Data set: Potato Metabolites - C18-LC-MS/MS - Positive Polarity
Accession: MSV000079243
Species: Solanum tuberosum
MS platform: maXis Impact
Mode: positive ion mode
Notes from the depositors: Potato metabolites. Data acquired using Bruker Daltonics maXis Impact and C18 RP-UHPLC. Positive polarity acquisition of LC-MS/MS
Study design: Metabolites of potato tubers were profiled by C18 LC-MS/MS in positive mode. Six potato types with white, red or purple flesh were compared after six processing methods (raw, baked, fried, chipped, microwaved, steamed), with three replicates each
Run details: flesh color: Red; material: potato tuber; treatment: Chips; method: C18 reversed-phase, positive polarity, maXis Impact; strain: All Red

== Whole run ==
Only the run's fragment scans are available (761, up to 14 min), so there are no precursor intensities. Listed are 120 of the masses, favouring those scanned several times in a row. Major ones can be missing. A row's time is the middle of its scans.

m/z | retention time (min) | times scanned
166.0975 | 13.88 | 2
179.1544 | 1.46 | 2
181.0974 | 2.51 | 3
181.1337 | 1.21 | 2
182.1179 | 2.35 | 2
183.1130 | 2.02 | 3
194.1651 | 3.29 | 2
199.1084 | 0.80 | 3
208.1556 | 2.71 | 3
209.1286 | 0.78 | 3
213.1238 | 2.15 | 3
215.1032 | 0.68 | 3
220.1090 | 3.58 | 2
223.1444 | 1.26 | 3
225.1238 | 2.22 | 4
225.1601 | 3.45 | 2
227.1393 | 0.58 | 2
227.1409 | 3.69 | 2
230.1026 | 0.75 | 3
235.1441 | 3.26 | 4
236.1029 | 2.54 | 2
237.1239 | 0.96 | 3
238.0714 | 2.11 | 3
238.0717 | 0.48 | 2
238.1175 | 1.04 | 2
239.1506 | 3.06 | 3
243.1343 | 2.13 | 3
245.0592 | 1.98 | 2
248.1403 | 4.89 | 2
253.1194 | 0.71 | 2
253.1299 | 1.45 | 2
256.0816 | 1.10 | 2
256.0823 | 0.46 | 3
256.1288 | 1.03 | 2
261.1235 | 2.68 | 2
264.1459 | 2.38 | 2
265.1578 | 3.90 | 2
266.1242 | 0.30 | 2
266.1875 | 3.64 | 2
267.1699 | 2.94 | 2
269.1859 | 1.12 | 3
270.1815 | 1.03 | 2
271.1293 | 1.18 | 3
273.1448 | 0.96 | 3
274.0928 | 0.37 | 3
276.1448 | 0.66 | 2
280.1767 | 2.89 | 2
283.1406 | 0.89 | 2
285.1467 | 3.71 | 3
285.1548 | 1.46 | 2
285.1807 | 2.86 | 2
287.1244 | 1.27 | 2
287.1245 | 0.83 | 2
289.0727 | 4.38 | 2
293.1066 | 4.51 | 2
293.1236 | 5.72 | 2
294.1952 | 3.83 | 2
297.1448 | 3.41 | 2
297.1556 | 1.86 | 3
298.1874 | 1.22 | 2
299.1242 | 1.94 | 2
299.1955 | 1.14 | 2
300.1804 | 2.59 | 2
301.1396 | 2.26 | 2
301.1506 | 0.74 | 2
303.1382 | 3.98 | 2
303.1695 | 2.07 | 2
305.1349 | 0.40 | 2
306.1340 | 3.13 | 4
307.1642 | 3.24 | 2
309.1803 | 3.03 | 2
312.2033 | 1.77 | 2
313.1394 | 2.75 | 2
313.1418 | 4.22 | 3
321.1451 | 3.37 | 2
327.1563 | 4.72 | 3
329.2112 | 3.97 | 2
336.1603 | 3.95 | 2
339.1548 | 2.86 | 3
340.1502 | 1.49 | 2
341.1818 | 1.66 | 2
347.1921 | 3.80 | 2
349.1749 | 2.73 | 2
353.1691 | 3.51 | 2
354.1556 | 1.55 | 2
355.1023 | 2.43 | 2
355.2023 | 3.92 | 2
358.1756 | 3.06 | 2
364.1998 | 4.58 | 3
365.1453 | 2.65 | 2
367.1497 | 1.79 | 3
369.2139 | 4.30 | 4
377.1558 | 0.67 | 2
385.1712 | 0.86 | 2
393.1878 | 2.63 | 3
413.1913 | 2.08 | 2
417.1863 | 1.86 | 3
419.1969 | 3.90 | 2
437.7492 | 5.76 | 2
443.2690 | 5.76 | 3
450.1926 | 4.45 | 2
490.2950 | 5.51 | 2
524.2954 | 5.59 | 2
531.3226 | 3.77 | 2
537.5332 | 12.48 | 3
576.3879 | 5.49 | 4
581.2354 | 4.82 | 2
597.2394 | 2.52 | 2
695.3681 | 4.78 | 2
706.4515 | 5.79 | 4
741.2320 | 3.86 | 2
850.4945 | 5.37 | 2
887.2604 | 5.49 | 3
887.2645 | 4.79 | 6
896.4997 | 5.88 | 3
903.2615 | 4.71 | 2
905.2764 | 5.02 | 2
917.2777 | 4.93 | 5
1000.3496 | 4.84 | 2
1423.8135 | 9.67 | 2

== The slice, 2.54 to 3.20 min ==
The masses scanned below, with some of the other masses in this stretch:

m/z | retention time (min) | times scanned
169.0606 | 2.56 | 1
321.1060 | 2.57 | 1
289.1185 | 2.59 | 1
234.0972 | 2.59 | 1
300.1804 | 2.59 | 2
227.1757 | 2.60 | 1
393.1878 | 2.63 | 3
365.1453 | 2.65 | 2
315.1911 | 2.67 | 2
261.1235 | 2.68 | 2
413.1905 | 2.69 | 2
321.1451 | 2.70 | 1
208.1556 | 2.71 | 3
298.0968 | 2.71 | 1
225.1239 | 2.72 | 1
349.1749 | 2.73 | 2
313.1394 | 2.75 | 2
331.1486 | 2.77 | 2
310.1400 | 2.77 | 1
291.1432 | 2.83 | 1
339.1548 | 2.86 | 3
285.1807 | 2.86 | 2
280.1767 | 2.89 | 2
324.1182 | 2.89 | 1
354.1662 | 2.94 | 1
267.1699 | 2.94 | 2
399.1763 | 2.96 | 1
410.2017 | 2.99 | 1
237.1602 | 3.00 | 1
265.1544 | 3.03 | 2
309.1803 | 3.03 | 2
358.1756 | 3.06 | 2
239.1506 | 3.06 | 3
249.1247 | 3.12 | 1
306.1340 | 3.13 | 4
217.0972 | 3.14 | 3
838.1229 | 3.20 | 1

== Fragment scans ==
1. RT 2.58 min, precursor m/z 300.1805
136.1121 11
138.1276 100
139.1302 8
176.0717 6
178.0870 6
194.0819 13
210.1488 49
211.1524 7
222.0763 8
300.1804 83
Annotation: Precursor loses C6H10O5 to 138.1276. Ranked ion formulas (unconfirmed): C15H26NO5+ 0.86. Top candidate: [M+H]+ of C15H25NO5. Assuming C15H26NO5+: fragments: 210.1488 C12H20NO2+, 138.1276 C9H16N+, 136.1121 C9H14N+. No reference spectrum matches.

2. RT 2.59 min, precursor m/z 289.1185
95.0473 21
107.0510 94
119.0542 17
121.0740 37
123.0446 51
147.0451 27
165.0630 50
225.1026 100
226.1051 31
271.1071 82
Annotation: Ion C15H17N2O4+, likely [M+H]+ of C15H16N2O4; structure open. Estimated probability 0.90.
Peak assignments:
- 123.0446 = C7H7O2+
- 147.0451 = C9H7O2+
- 225.1026 = C14H13N2O+ loss of CH2O2 + H2O
- 271.1071 = C15H15N2O3+ loss of H2O
Structure candidates for C15H16N2O4 [M+H]+, most likely first:
- Apaziquone, Cn1c(C=CCO)c(CO)c2c1C(=O)C=C(N1CC1)C2=O (0.50)
- something else (0.50)

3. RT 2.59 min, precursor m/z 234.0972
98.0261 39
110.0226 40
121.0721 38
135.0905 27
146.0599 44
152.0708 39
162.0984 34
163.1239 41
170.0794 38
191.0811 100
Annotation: No formula scored well. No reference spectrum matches.

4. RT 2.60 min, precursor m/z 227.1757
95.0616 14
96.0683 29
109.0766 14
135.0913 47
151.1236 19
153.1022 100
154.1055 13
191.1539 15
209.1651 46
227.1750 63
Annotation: Composition C12H23N2O2+; not identified further. Estimated probability 0.99.
Peak assignments:
- 95.0616 = C5H7N2+
- 109.0766 = C6H9N2+
- 151.1236 = C9H15N2+ loss of C3H8O2
- 153.1022 = C8H13N2O+ loss of C4H10O
- 191.1539 = C12H19N2+ loss of 2 H2O
- 209.1651 = C12H21N2O+ loss of H2O
- 227.1750 = C12H23N2O2+ (precursor)

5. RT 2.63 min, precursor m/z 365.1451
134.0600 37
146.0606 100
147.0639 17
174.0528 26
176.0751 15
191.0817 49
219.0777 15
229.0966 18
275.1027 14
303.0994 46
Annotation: Tentative composition C16H21N4O6+. Estimated probability 0.56.
Peak assignments:
- 134.0600 = C8H8NO+
- 146.0606 = C9H8NO+
- 191.0817 = C10H11N2O2+
- 219.0777 = C11H11N2O3+
- 229.0966 = C13H13N2O2+
- 275.1027 = C14H15N2O4+ loss of C2H6N2O2
- 303.0994 = C15H15N2O5+ loss of CH6N2O
Structure candidates for C16H20N4O6 [M+H]+, most likely first:
- NC(=O)C(CCC(=O)O)NC(=O)C(CC(=O)c1ccccc1N)NC=O (in silico) (0.11)
- something else (0.89)

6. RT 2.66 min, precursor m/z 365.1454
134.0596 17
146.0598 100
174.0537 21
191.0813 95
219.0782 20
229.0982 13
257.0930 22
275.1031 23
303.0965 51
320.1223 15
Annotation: Ion C16H21N4O6+, likely [M+H]+ of C16H20N4O6; structure open. Estimated probability 0.81.
Peak assignments:
- 134.0596 = C8H8NO+
- 146.0598 = C9H8NO+
- 191.0813 = C10H11N2O2+
- 219.0782 = C14H9N3+•
- 229.0982 = C13H13N2O2+
- 257.0930 = C14H13N2O3+
- 275.1031 = C14H15N2O4+ loss of C2H6N2O2
- 303.0965 = C15H15N2O5+ loss of CH6N2O
- 320.1223 = C15H18N3O5+ loss of CH3NO
Structure candidates for C16H20N4O6 [M+H]+, most likely first:
- NC(=O)C(CCC(=O)O)NC(=O)C(CC(=O)c1ccccc1N)NC=O (in silico) (0.11)
- NC(=O)CCC(NC(=O)C(CC(=O)c1ccccc1N)NC=O)C(=O)O (in silico) (0.05)
- something else (0.84)

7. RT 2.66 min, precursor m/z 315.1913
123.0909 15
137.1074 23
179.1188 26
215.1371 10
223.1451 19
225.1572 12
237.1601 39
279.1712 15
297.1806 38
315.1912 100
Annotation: Tentative composition C15H27N2O5+. Estimated probability 0.57.
Peak assignments:
- 123.0909 = C7H11N2+
- 137.1074 = C8H13N2+
- 179.1188 = C10H15N2O+
- 223.1451 = C12H19N2O2+ loss of C3H8O3
- 237.1601 = C13H21N2O2+ loss of C2H6O3
- 279.1712 = C15H23N2O3+ loss of 2 H2O
- 297.1806 = C15H25N2O4+ loss of H2O
- 315.1912 = C15H27N2O5+ (precursor)

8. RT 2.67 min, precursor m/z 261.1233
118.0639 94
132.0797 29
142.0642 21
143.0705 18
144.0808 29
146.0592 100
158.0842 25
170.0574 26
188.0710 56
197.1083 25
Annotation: Tentatively 3-(1H-indol-3-yl)-2-(2-oxopropylamino)propanoic acid, CC(=O)CNC(Cc1c[nH]c2ccccc12)C(=O)O or a related isomer (C14H16N2O3, [M+H]+). Estimated probability 0.51. Class: Indoles and derivatives.
Peak assignments:
- 118.0639 = C8H8N+
- 132.0797 = C9H10N+
- 142.0642 = C10H8N+
- 143.0705 = C7H11O3+
- 144.0808 = C10H10N+
- 146.0592 = C9H8NO+
- 158.0842 = C10H10N2+•
- 188.0710 = C11H10NO2+ loss of C3H7NO
- 197.1083 = C13H13N2+ loss of CH2O2 + H2O
Structure candidates for C14H16N2O3 [M+H]+, most likely first:
- 3-(1H-indol-3-yl)-2-(2-oxopropylamino)propanoic acid, CC(=O)CNC(Cc1c[nH]c2ccccc12)C(=O)O (0.44)
- CC(C=O)NC(Cc1c[nH]c2ccccc12)C(=O)O (0.04)
- something else (0.52)

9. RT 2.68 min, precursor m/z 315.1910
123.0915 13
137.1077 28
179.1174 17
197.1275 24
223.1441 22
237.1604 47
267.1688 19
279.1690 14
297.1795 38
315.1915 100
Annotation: Ion C15H27N2O5+, likely [M+H]+ of C15H26N2O5; structure open. Estimated probability 0.75.
Peak assignments:
- 123.0915 = C7H11N2+
- 137.1077 = C8H13N2+
- 179.1174 = C10H15N2O+
- 197.1275 = C10H17N2O2+
- 223.1441 = C12H19N2O2+ loss of C3H8O3
- 237.1604 = C13H21N2O2+ loss of C2H6O3
- 267.1688 = C14H23N2O3+ loss of CH4O2
- 279.1690 = C15H23N2O3+ loss of 2 H2O
- 297.1795 = C15H25N2O4+ loss of H2O
- 315.1915 = C15H27N2O5+ (precursor)

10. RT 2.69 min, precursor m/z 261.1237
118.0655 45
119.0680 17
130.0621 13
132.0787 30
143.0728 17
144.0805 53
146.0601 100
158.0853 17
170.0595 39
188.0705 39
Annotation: Precursor loses C3H9NO2 to 170.0595. Ranked ion formulas (unconfirmed): C14H17N2O3+ 0.61. Assuming C14H17N2O3+: assigned product ions: 188.0705 C11H10NO2+, 170.0595 C11H8NO+, 146.0601 C9H8NO+, 144.0805 C10H10N+, 118.0655 C8H8N+. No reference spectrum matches.

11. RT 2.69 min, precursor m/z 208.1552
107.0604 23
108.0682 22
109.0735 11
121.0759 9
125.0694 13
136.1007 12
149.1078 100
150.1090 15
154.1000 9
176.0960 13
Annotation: Ion C10H18N5+, likely [M+H]+ of C10H17N5; structure open. This scan alone may not settle the call. Estimated probability 0.84.
Peak assignments:
- 107.0604 = C6H7N2+
- 108.0682 = C6H8N2+•
- 121.0759 = C7H9N2+ loss of C3H9N3
- 149.1078 = C9H13N2+ loss of CH5N3

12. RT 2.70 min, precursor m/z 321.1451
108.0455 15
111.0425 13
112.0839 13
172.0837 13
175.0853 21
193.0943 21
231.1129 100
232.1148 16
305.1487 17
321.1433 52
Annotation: [M+H]+ of C16H20N2O5; best candidate, uncertain: Eterobarb, CCC1(c2ccccc2)C(=O)N(COC)C(=O)N(COC)C1=O. Estimated probability 0.62.
Peak assignments:
- 108.0455 = C6H6NO+
- 175.0853 = C10H11N2O+
- 231.1129 = C13H15N2O2+ loss of C3H6O3
- 321.1433 = C16H21N2O5+ (precursor)
Structure candidates for C16H20N2O5 [M+H]+, most likely first:
- Eterobarb, CCC1(c2ccccc2)C(=O)N(COC)C(=O)N(COC)C1=O (0.62)
- something else (0.38)

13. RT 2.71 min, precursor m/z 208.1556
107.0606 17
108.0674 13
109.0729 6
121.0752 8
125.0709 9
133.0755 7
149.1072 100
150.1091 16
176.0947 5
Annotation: Ion C10H18N5+, likely [M+H]+ of C10H17N5; structure open. Estimated probability 0.88.
Peak assignments:
- 107.0606 = C6H7N2+
- 108.0674 = C6H8N2+•
- 121.0752 = C7H9N2+ loss of C3H9N3
- 133.0755 = C8H9N2+ loss of C2H9N3
- 149.1072 = C9H13N2+ loss of CH5N3

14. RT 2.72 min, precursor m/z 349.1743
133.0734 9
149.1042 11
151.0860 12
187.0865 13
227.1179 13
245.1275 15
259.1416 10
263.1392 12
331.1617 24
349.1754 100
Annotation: Precursor loses H2O to 331.1617. No formula scored well. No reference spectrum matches.

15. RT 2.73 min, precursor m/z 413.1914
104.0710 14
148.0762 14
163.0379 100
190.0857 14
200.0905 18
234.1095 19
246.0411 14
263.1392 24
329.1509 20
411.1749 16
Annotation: Ion C19H29N2O8+, likely [M+H]+ of C19H28N2O8; structure open. This scan alone may not settle the call. Estimated probability 0.77.
Peak assignments:
- 104.0710 = C4H10NO2+
- 148.0762 = C9H10NO+
- 163.0379 = C9H7O3+
- 190.0857 = C11H12NO2+
- 200.0905 = C9H14NO4+
- 263.1392 = C14H19N2O3+
- 329.1509 = C18H21N2O4+
Structure candidates for C19H28N2O8 [M+H]+, most likely first:
- O=C(C=Cc1ccc(O)c(O)c1)NCCCCNCC(=O)C(O)C(O)C(O)CO (in silico) (0.12)
- something else (0.88)

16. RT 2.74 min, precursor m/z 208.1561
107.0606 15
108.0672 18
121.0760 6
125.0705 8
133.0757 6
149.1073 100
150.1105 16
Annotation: Ion C10H18N5+, likely [M+H]+ of C10H17N5; structure open. Estimated probability 0.91.
Peak assignments:
- 107.0606 = C6H7N2+
- 108.0672 = C6H8N2+•
- 121.0760 = C7H9N2+ loss of C3H9N3
- 133.0757 = C8H9N2+ loss of C2H9N3
- 149.1073 = C9H13N2+ loss of CH5N3

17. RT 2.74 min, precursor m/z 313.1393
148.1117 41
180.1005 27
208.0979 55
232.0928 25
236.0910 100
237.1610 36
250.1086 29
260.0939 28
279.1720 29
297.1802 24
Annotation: By mass alone: 148.1117 C10H14N+. Ranked ion formulas (unconfirmed): C14H21N2O6+ 0.31. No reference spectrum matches.

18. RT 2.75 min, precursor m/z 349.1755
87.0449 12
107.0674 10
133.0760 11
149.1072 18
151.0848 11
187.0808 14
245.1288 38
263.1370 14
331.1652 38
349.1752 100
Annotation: Precursor loses H2O to 331.1652. Ranked ion formulas (unconfirmed): C18H25N2O5+ 0.75. Top candidate: [M+H]+ of C18H24N2O5. Assuming C18H25N2O5+: fragments: 331.1652 C18H23N2O4+, 263.1370 C14H19N2O3+, 245.1288 C14H17N2O2+, 149.1072 C9H13N2+, 133.0760 C8H9N2+, 87.0449 C4H7O2+. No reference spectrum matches.

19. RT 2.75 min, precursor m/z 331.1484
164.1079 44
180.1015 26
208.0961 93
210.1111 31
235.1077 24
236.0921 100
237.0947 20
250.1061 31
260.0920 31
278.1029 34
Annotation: By mass alone: 164.1079 C10H14NO+. Ranked ion formulas (unconfirmed): C14H23N2O7+ 0.10. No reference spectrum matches.

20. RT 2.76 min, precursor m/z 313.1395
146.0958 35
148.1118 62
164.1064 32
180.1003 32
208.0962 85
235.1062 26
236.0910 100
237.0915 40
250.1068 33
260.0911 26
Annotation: By mass alone: 148.1118 C10H14N+. No formula scored well. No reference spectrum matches.

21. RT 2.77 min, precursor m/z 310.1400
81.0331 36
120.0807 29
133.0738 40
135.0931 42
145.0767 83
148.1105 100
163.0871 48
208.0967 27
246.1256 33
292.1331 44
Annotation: Tentative composition C14H20N3O5+.

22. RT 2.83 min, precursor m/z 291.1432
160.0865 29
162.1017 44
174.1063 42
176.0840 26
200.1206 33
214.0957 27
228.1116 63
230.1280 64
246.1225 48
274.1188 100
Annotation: Precursor loses CH3NO to 246.1225, C5H7NO3 to 162.1017. Ranked ion formulas (unconfirmed): C14H19N4O3+ 0.85. Top candidate: [M+H]+ of C14H18N4O3. Assuming C14H19N4O3+: assigned ions: 274.1188 C14H16N3O3+, 246.1225 C13H16N3O2+, 230.1280 C13H16N3O+, 228.1116 C13H14N3O+, 214.0957 C12H12N3O+, 162.1017 C9H12N3+, 160.0865 C9H10N3+. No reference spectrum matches.

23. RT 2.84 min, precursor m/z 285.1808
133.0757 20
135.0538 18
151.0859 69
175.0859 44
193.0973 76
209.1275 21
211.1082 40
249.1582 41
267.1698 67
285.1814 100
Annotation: Tentative composition C14H25N2O4+. Estimated probability 0.70.
Peak assignments:
- 133.0757 = C8H9N2+
- 151.0859 = C8H11N2O+
- 209.1275 = C11H17N2O2+ loss of C3H8O2
- 211.1082 = C10H15N2O3+ loss of C4H10O
- 249.1582 = C14H21N2O2+ loss of 2 H2O
- 267.1698 = C14H23N2O3+ loss of H2O
- 285.1814 = C14H25N2O4+ (precursor)

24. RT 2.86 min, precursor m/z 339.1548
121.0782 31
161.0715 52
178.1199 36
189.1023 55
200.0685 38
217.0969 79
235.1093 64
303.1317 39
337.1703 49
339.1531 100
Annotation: Tentative composition C16H23N2O6+. This spectrum alone may not be enough to confirm it. Estimated probability 0.60.
Peak assignments:
- 161.0715 = C9H9N2O+
- 189.1023 = C11H13N2O+
- 200.0685 = C9H12O5+•
- 217.0969 = C12H13N2O2+
- 235.1093 = C12H15N2O3+
- 303.1317 = C16H19N2O4+ loss of 2 H2O
- 339.1531 = C16H23N2O6+ (precursor)

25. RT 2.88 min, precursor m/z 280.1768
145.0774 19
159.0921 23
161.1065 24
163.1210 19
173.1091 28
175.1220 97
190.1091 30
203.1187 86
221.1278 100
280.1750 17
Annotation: No formula scored well. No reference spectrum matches.

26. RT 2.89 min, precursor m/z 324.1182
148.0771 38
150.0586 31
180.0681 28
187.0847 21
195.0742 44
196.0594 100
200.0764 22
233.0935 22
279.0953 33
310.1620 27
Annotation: Precursor loses CH3NO to 279.0953, C5H7NO3 to 195.0742. No formula scored well. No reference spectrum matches.

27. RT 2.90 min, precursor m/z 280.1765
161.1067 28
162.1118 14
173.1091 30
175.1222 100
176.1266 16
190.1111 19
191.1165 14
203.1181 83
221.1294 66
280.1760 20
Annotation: No formula scored well. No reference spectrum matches.

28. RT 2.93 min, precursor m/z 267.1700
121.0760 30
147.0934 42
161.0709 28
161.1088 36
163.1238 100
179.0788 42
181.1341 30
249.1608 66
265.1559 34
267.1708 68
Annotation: Ion C14H23N2O3+, likely [M+H]+ of C14H22N2O3; structure open.

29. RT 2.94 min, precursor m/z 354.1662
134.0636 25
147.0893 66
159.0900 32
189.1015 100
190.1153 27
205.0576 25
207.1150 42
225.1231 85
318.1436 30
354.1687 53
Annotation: Precursor loses 2 H2O to 318.1436, C5H7NO3 to 225.1231. No formula scored well. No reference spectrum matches.

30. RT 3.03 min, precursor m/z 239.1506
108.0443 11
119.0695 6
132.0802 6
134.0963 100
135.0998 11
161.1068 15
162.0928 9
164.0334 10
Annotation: By mass alone: 161.1068 C10H13N2+, 134.0963 C9H12N+, 132.0802 C9H10N+. Ranked ion formulas (unconfirmed): C11H19N4O2+ 0.22. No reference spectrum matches.

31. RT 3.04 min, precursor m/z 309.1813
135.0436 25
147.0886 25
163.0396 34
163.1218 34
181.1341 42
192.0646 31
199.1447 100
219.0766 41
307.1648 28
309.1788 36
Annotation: Tentative composition C16H25N2O4+. This spectrum alone may not be enough to confirm it. Estimated probability 0.60.
Peak assignments:
- 135.0436 = C8H7O2+
- 163.0396 = C9H7O3+
- 163.1218 = C10H15N2+
- 181.1341 = C10H17N2O+
- 192.0646 = C10H10NO3+
- 199.1447 = C10H19N2O2+
- 309.1788 = C16H25N2O4+ (precursor)
Structure candidates for C16H24N2O4 [M+H]+, most likely first:
- COC(=O)C(Cc1ccc(O)cc1)NC(=O)C(N)CC(C)C (0.19)
- something else (0.81)

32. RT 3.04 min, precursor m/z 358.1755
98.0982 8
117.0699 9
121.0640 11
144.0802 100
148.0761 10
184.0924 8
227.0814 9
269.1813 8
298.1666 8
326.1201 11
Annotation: By mass alone: 144.0802 C10H10N+, 117.0699 C9H9+. No formula scored well. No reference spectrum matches.

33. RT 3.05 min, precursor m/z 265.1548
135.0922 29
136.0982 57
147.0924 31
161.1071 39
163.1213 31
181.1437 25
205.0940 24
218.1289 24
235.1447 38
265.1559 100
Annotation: Tentative composition C14H21N2O3+.

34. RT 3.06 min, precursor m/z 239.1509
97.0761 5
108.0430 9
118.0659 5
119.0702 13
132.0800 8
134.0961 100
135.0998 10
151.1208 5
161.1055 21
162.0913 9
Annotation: By mass alone: 134.0961 C9H12N+. No formula scored well. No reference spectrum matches.

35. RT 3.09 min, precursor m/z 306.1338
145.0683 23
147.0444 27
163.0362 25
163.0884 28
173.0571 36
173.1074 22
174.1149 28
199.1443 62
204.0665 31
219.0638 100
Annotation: Tentative composition C16H20NO5+. This scan alone may not settle the call. Some main peaks are unassigned, so the spectrum may be mixed.

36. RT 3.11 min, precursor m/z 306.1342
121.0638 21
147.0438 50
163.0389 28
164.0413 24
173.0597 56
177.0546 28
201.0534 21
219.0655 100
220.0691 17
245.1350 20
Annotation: Ion C16H20NO5+, likely [M+H]+ of C16H19NO5; structure open. Estimated probability 0.80.
Peak assignments:
- 121.0638 = C8H9O+
- 147.0438 = C9H7O2+
- 163.0389 = C9H7O3+
- 173.0597 = C11H9O2+
- 177.0546 = C10H9O3+
- 201.0534 = C12H9O3+
- 219.0655 = C12H11O4+ loss of C4H9NO

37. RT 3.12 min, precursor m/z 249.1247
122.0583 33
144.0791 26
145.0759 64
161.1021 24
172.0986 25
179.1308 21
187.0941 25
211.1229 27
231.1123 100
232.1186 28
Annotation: No formula scored well. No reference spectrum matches.

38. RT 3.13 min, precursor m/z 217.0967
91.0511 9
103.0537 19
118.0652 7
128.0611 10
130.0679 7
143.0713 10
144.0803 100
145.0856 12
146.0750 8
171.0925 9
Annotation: Ion C12H13N2O2+, likely [M+H]+ of C12H12N2O2; structure open. Estimated probability 0.85.
Peak assignments:
- 91.0511 = C2H7N2O2+
- 103.0537 = C8H7+
- 118.0652 = C8H8N+ loss of C4H5NO2
- 128.0611 = C10H8+•
- 144.0803 = C10H10N+ loss of C2H3NO2
- 171.0925 = C11H11N2+ loss of CH2O2

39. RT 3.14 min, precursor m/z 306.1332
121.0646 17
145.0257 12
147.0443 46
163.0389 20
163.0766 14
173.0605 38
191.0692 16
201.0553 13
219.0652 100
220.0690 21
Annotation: Composition C16H20NO5+; not identified further. Estimated probability 1.00.
Peak assignments:
- 121.0646 = C8H9O+
- 147.0443 = C9H7O2+
- 163.0389 = C9H7O3+
- 173.0605 = C11H9O2+
- 191.0692 = C11H11O3+
- 201.0553 = C12H9O3+
- 219.0652 = C12H11O4+ loss of C4H9NO

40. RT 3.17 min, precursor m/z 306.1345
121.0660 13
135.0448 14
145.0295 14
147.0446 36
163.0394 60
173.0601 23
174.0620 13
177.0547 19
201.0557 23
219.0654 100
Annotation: Tentative composition C16H20NO5+. Estimated probability 0.81.
Peak assignments:
- 135.0448 = C8H7O2+
- 145.0295 = C9H5O2+
- 147.0446 = C9H7O2+
- 163.0394 = C9H7O3+
- 173.0601 = C11H9O2+
- 177.0547 = C10H9O3+
- 201.0557 = C12H9O3+
- 219.0654 = C12H11O4+ loss of C4H9NO

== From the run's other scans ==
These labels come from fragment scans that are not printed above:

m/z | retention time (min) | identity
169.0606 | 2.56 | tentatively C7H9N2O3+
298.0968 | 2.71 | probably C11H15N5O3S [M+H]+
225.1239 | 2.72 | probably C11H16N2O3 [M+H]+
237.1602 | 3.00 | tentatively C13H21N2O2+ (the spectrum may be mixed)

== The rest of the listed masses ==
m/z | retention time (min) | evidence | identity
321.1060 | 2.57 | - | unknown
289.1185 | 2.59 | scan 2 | probably C15H16N2O4 [M+H]+
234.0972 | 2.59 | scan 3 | unknown
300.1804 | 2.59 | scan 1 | unknown
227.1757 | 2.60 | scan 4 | C12H23N2O2+
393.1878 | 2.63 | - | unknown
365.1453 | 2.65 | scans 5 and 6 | probably C16H20N4O6 [M+H]+
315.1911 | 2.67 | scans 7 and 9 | probably C15H26N2O5 [M+H]+
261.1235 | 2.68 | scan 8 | tentatively 3-(1H-indol-3-yl)-2-(2-oxopropylamino)propanoic acid or an isomer, C14H16N2O3 [M+H]+
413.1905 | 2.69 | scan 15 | probably C19H28N2O8 [M+H]+
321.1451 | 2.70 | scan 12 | tentatively Eterobarb, C16H20N2O5 [M+H]+
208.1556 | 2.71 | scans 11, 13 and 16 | probably C10H17N5 [M+H]+
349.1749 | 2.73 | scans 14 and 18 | unknown
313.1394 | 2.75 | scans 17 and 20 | unknown
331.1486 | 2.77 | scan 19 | unknown
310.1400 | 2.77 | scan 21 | tentatively C14H20N3O5+
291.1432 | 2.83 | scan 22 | unknown
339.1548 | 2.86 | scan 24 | tentatively C16H23N2O6+
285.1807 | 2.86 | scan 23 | tentatively C14H25N2O4+
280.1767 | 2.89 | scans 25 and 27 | unknown
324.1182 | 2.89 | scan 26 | unknown
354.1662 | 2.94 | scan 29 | unknown
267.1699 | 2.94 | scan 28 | probably C14H22N2O3 [M+H]+
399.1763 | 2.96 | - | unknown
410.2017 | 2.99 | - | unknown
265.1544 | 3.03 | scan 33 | tentatively C14H21N2O3+
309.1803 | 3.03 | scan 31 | tentatively C16H25N2O4+
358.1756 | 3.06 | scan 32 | unknown
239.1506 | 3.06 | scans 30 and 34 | unknown
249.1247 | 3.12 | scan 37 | unknown
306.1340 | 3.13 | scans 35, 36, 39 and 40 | probably C16H19NO5 [M+H]+
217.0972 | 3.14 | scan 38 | probably C12H12N2O2 [M+H]+
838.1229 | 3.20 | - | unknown